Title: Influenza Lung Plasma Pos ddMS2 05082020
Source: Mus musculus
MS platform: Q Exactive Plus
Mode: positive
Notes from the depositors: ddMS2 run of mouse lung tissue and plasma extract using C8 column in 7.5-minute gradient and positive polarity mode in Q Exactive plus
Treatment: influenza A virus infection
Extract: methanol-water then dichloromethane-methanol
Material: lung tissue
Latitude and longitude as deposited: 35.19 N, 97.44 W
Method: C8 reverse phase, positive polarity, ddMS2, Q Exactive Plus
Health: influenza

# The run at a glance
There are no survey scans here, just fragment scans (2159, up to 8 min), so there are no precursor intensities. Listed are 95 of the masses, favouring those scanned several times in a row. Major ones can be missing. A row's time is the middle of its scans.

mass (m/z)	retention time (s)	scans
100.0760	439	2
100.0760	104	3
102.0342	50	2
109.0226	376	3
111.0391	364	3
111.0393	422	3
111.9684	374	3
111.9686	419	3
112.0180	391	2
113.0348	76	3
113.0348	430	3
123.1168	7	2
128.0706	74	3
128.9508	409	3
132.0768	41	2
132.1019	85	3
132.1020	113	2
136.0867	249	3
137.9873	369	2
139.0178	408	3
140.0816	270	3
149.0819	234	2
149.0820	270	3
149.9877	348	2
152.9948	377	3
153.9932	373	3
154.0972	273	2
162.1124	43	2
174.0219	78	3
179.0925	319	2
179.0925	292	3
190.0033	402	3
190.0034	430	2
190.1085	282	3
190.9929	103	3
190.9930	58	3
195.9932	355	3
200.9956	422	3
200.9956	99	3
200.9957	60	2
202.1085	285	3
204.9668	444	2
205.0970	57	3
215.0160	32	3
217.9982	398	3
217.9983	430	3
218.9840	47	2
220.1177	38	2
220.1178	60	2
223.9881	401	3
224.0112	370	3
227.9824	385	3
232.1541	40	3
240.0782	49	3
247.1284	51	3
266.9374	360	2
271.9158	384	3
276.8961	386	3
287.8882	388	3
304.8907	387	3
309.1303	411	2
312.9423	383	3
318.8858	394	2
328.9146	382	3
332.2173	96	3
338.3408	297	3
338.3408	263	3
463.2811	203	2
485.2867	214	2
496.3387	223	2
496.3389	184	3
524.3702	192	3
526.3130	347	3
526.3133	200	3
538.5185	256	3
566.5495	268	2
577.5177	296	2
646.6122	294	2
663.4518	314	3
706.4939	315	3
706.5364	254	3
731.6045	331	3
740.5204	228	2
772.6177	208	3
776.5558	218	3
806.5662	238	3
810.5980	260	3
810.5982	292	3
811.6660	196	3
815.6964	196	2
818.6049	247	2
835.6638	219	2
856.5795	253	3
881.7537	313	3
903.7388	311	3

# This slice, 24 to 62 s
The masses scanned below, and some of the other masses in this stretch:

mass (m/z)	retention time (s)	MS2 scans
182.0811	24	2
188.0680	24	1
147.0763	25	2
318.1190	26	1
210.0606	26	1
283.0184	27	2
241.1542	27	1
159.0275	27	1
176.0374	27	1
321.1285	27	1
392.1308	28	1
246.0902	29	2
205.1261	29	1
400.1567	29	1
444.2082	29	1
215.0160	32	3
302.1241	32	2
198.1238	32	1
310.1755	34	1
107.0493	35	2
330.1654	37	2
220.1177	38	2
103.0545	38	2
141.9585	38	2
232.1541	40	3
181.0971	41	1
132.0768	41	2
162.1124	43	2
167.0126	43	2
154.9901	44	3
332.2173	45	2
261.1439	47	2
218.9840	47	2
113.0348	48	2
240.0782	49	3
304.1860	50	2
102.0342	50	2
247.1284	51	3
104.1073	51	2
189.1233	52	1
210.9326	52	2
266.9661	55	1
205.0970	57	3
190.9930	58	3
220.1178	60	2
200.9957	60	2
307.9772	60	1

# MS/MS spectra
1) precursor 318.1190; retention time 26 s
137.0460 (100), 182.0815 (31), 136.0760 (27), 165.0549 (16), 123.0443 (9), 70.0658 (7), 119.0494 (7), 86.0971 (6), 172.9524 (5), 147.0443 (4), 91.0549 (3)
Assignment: Fragments with one fitting formula: 136.0760 C8H10NO+, 123.0443 C7H7O2+, 86.0971 C5H12N+, 70.0658 C4H8N+. Commonly read as 136.0760 (tyrosine immonium), though other structures fit. No confident formula. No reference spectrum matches.

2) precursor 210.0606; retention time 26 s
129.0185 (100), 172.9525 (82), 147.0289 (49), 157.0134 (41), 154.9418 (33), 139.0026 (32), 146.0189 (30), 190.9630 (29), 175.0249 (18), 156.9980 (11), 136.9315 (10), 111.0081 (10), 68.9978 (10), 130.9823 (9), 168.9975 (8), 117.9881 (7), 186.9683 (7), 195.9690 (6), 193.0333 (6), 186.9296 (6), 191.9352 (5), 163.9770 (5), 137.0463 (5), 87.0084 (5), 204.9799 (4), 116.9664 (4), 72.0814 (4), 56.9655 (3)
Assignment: The ion is C6H12NO7+. This scan alone may not settle the call. Estimated probability 0.98.
Peaks: 68.9978 C3HO2+ | 87.0084 C3H3O3+ | 111.0081 C5H3O3+ | 129.0185 C5H5O4+ | 147.0289 C5H7O5+ | 157.0134 C6H5O5+ | 175.0249 C6H7O6+
Chance of each structure for C6H8O7 [M+NH4]+: Citric acid, O=C(O)CC(O)(CC(=O)O)C(=O)O: 0.48 | not listed: 0.52

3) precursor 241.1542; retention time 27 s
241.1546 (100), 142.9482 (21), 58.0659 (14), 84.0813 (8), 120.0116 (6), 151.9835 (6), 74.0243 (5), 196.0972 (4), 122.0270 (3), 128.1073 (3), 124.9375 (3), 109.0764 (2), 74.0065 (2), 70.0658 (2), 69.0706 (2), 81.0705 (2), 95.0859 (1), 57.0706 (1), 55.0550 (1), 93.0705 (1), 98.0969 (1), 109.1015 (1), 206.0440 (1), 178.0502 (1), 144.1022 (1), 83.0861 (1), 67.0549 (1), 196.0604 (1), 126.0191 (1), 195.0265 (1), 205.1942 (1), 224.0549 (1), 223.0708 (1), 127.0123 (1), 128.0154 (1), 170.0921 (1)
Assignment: Tentative composition C12H21N2O3+. This scan alone may not settle the call.

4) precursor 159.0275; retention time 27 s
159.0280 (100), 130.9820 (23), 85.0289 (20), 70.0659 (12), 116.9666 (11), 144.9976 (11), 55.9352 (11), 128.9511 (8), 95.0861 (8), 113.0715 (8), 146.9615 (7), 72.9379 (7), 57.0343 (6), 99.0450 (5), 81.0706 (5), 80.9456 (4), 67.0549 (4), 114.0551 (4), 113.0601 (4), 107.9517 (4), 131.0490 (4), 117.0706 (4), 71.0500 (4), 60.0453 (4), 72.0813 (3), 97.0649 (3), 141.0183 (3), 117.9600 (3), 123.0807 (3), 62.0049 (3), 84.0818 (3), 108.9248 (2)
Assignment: Reads as inorganic or metal-containing ion. This scan alone may not settle the call. Estimated probability 0.78.

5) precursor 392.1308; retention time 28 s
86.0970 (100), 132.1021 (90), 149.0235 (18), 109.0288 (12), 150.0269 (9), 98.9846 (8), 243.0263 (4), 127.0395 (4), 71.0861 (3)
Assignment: Fragments with one fitting formula: 109.0288 C6H5O2+, 86.0970 C5H12N+. Commonly read as 86.0970 (leucine or isoleucine immonium), though other structures fit. No confident formula. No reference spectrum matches.

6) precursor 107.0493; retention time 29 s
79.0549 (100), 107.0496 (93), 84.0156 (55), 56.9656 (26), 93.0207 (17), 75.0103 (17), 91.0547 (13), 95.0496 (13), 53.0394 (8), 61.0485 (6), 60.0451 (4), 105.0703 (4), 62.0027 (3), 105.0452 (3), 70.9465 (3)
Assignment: The ion is C7H7O+. May be an in-source fragment.

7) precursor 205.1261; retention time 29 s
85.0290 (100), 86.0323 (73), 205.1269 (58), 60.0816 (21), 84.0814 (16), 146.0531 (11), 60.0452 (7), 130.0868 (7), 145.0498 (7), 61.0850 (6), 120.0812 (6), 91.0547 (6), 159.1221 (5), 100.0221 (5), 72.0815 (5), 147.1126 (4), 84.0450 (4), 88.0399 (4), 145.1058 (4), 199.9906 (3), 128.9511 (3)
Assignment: The ion is C9H18NO4+. What was isolated is the M+1 isotope of that ion. Estimated probability 0.98.

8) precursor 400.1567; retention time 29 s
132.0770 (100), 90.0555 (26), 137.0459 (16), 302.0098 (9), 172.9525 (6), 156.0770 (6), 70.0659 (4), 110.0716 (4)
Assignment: Fragments with one fitting formula: 156.0770 C6H10N3O2+, 90.0555 C3H8NO2+. No confident formula. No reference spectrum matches.

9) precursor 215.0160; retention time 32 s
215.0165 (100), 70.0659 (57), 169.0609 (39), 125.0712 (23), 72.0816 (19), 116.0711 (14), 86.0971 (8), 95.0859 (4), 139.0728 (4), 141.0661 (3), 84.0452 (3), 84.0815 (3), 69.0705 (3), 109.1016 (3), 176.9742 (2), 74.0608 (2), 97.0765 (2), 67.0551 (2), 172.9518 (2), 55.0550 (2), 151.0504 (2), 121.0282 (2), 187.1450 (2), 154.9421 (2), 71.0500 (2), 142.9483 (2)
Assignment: No confident formula. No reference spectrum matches.

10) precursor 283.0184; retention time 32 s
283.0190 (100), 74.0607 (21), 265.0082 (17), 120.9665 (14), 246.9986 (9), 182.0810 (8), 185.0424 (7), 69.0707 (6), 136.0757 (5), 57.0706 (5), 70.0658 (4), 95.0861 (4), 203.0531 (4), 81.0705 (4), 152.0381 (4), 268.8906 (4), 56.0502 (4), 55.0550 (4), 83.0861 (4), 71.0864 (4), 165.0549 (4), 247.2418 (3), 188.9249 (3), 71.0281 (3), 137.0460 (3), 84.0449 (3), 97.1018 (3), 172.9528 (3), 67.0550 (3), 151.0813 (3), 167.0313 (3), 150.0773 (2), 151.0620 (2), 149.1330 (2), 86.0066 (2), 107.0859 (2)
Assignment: Mass differences fit 2 H2O to 246.9986, HPO3 to 203.0531, H3PO4 to 185.0424, C6H10O5 to 120.9665. Fragments with one fitting formula: 81.0705 C6H9+, 74.0607 C3H8NO+, 71.0864 C5H11+, 70.0658 C4H8N+, 69.0707 C5H9+, 67.0550 C5H7+, 57.0706 C4H9+, 56.0502 C3H6N+, 55.0550 C4H7+. Commonly read as 70.0658 (proline immonium), though other structures fit. No confident formula. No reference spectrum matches.

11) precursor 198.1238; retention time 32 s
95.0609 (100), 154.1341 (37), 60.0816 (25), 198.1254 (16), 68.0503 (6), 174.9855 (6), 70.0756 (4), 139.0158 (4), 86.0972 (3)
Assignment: [M+H]+ of C9H15N3O2; best candidate, uncertain: Hercynine, C[N+](C)(C)C(Cc1cnc[nH]1)C(=O)[O-]. Estimated probability 0.69. Class: Carboxylic acids and derivatives.
Peaks: 60.0816 C3H10N+ | 68.0503 C4H6N+ | 95.0609 C5H7N2+ | 154.1341 C8H16N3+ | 198.1254 C9H16N3O2+ precursor
Chance of each structure for C9H15N3O2 [M+H]+: Hercynine, C[N+](C)(C)C(Cc1cnc[nH]1)C(=O)[O-]: 0.69 | not listed: 0.31

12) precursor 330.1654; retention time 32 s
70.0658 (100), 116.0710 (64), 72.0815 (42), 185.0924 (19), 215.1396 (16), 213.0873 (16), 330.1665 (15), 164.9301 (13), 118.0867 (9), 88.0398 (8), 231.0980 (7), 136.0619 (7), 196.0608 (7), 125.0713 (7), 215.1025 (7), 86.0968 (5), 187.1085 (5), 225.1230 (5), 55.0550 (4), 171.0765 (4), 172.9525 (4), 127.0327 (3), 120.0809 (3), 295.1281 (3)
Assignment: [M+H]+ of C14H23N3O6; probably Val-Asp-Pro, CC(C)C(N)C(=O)NC(CC(=O)O)C(=O)N1CCCC1C(=O)O or a near isomer. Estimated probability 0.76. Class: Carboxylic acids and derivatives.
Peaks: 55.0550 C4H7+ | 70.0658 C4H8N+ | 72.0815 C4H10N+ | 86.0968 C5H12N+ | 88.0398 C3H6NO2+ | 116.0710 C5H10NO2+ | 118.0867 C5H12NO2+ | 125.0713 C6H9N2O+ | 136.0619 C4H10NO4+ | 185.0924 C8H13N2O3+ | 187.1085 C8H15N2O3+ | 196.0608 C9H10NO4+ | 213.0873 C9H13N2O4+ | 215.1396 C10H19N2O3+ | 231.0980 C9H15N2O5+ | 330.1665 C14H24N3O6+ precursor

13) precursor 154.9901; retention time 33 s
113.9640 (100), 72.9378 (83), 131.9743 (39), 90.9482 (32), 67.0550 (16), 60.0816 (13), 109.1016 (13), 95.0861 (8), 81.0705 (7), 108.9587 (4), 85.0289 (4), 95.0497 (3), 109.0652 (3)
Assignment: Reads as inorganic or metal-containing ion. Estimated probability 0.80.

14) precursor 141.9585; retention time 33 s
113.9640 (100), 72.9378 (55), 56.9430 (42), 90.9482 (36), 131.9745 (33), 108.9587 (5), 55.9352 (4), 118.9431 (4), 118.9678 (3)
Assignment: Reads as inorganic or metal-containing ion. Estimated probability 0.80.

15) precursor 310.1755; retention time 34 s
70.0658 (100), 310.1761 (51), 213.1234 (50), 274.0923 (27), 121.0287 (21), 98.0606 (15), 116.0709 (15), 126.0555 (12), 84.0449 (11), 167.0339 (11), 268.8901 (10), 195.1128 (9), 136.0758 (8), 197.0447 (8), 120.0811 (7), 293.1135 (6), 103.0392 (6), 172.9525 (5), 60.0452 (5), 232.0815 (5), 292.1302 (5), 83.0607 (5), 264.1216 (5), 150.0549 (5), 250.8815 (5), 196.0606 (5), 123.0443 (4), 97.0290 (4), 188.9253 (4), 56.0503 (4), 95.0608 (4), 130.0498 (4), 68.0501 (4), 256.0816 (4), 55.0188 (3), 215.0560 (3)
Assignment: [M+H]+ of C15H23N3O4; probably Pro-Pro-Pro, O=C(O)C1CCCN1C(=O)C1CCCN1C(=O)C1CCCN1 or a near isomer. Estimated probability 0.72.
Peaks: 60.0452 C2H6NO+ | 70.0658 C4H8N+ | 83.0607 C4H7N2+ | 84.0449 C4H6NO+ | 97.0290 C5H5O2+ | 98.0606 C5H8NO+ | 103.0392 C4H7O3+ | 116.0709 C5H10NO2+ | 120.0811 C8H10N+ | 121.0287 C7H5O2+ | 123.0443 C7H7O2+ | 126.0555 C6H8NO2+ | 136.0758 C8H10NO+ | 150.0549 C8H8NO2+ | 167.0339 C8H7O4+ | 195.1128 C10H15N2O2+ | 196.0606 C9H10NO4+ | 213.1234 C10H17N2O3+ | 310.1761 C15H24N3O4+ precursor

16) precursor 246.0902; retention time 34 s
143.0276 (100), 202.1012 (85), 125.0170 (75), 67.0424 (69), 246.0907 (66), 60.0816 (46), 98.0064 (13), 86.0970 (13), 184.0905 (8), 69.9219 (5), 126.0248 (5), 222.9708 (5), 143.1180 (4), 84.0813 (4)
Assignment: Ion C9H16N3O3S+, likely [M]+ of C9H16N3O3S; structure open. Estimated probability 0.81. Class: Carboxylic acids and derivatives.
Peaks: 60.0816 C3H10N+ | 84.0813 C5H10N+ | 86.0970 C5H12N+ | 98.0064 C4H4NS+ | 125.0170 C5H5N2S+ | 143.0276 C5H7N2OS+ | 143.1180 C7H15N2O+ | 184.0905 C8H14N3S+ | 202.1012 C8H16N3OS+ | 246.0907 C9H16N3O3S+ precursor
Chance of each structure: C[N+](C)(C)C(C(=O)[O-])C(O)c1c[nH]c(=S)[nH]1 as [M+H]+: 0.27 | C[N+](C)(C)C(Cc1cnc(SO)[nH]1)C(=O)O as [M]+: 0.21 | not listed: 0.52

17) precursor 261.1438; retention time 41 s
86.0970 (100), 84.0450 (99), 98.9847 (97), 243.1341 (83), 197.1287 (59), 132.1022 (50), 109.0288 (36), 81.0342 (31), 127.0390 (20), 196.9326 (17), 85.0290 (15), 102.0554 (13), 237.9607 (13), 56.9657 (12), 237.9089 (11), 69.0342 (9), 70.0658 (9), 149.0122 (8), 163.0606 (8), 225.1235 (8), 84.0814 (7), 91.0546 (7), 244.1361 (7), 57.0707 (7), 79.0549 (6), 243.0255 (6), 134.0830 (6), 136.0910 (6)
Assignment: [M+H]+ of C11H20N2O5; a weak lead is Glu-Leu, CC(C)CC(NC(=O)C(N)CCC(=O)O)C(=O)O or something close to it. Estimated probability 0.52. Class: Carboxylic acids and derivatives.
Peaks: 57.0707 C4H9+ | 69.0342 C4H5O+ | 70.0658 C4H8N+ | 79.0549 C6H7+ | 81.0342 C5H5O+ | 84.0450 C4H6NO+ | 84.0814 C5H10N+ | 85.0290 C4H5O2+ | 86.0970 C5H12N+ | 91.0546 C7H7+ | 102.0554 C4H8NO2+ | 109.0288 C6H5O2+ | 127.0390 C6H7O3+ | 132.1022 C6H14NO2+ | 163.0606 C6H11O5+ | 197.1287 C10H17N2O2+ | 225.1235 C11H17N2O3+ | 243.1341 C11H19N2O4+
Chance of each structure for C11H20N2O5 [M+H]+: Glu-Leu, CC(C)CC(NC(=O)C(N)CCC(=O)O)C(=O)O: 0.41 | not listed: 0.59

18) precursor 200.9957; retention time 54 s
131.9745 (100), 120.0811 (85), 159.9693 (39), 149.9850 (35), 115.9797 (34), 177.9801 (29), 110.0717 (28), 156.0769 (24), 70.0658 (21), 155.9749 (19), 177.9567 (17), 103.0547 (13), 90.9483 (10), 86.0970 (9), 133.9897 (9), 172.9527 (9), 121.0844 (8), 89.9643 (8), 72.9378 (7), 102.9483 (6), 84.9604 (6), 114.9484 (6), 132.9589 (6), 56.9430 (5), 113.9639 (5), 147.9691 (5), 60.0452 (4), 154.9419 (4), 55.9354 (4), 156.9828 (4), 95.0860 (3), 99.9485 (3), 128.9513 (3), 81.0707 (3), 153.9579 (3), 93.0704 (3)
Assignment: Reads as inorganic or metal-containing ion. Estimated probability 0.80.

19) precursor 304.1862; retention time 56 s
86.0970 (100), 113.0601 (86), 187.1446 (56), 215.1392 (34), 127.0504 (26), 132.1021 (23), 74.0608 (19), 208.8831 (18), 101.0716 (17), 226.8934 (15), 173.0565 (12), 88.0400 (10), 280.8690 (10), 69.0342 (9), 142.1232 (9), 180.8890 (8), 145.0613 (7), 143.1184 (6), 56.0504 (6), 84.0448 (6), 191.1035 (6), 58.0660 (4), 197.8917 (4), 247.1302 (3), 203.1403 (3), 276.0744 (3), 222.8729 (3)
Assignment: [M+H]+ of C13H25N3O5; a weak lead is Thr-Ala-Ile, CCC(C)C(NC(=O)C(C)NC(=O)C(N)C(C)O)C(=O)O or something close to it. Estimated probability 0.51. Class: Polypeptides.
Peaks: 56.0504 C3H6N+ | 58.0660 C3H8N+ | 69.0342 C4H5O+ | 74.0608 C3H8NO+ | 84.0448 C4H6NO+ | 86.0970 C5H12N+ | 88.0400 C3H6NO2+ | 101.0716 C4H9N2O+ | 113.0601 C6H9O2+ | 127.0504 C5H7N2O2+ | 132.1021 C6H14NO2+ | 142.1232 C8H16NO+ | 143.1184 C7H15N2O+ | 145.0613 C5H9N2O3+ | 173.0565 C6H9N2O4+ | 187.1446 C9H19N2O2+ | 191.1035 C7H15N2O4+ | 215.1392 C10H19N2O3+

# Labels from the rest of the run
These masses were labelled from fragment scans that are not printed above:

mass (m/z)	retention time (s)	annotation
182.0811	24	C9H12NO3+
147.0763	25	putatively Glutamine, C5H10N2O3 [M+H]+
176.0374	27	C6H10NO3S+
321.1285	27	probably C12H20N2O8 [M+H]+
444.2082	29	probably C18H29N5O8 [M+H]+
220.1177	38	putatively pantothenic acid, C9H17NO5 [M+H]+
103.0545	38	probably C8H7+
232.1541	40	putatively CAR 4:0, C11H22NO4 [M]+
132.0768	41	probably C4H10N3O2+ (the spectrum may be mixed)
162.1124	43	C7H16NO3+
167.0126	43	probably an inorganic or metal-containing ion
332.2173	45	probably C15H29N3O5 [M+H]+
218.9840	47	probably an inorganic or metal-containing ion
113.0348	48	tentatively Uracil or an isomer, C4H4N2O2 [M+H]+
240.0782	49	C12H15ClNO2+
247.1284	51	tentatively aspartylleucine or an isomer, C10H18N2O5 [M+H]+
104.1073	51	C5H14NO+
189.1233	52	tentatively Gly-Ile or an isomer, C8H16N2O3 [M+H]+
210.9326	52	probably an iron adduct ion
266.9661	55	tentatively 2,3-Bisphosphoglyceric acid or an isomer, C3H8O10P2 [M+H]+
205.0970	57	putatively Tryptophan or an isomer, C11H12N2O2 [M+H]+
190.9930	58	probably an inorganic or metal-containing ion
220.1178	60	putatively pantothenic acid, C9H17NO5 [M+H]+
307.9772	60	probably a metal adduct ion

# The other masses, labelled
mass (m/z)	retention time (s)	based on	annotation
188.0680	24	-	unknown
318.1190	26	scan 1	unknown
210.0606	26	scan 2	probably C6H12NO7+
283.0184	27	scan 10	unknown
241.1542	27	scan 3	tentatively C12H21N2O3+
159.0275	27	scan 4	probably an inorganic or metal-containing ion
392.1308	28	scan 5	unknown
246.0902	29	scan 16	probably C9H16N3O3S [M]+
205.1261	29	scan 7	perhaps an isotope peak of C9H18NO4+
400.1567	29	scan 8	unknown
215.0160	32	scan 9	unknown
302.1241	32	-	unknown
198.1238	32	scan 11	tentatively Hercynine, C9H15N3O2 [M+H]+
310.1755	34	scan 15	likely Pro-Pro-Pro or an isomer, C15H23N3O4 [M+H]+
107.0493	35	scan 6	probably C7H7O+
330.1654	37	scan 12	likely Val-Asp-Pro or an isomer, C14H23N3O6 [M+H]+
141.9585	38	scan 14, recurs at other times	probably an inorganic or metal-containing ion (perhaps background, or a peak's tail)
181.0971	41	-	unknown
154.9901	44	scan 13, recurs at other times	probably an inorganic or metal-containing ion (perhaps background, or a peak's tail)
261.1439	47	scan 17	tentatively Glu-Leu or an isomer, C11H20N2O5 [M+H]+
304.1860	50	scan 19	tentatively Thr-Ala-Ile or an isomer, C13H25N3O5 [M+H]+
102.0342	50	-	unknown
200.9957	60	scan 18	probably an inorganic or metal-containing ion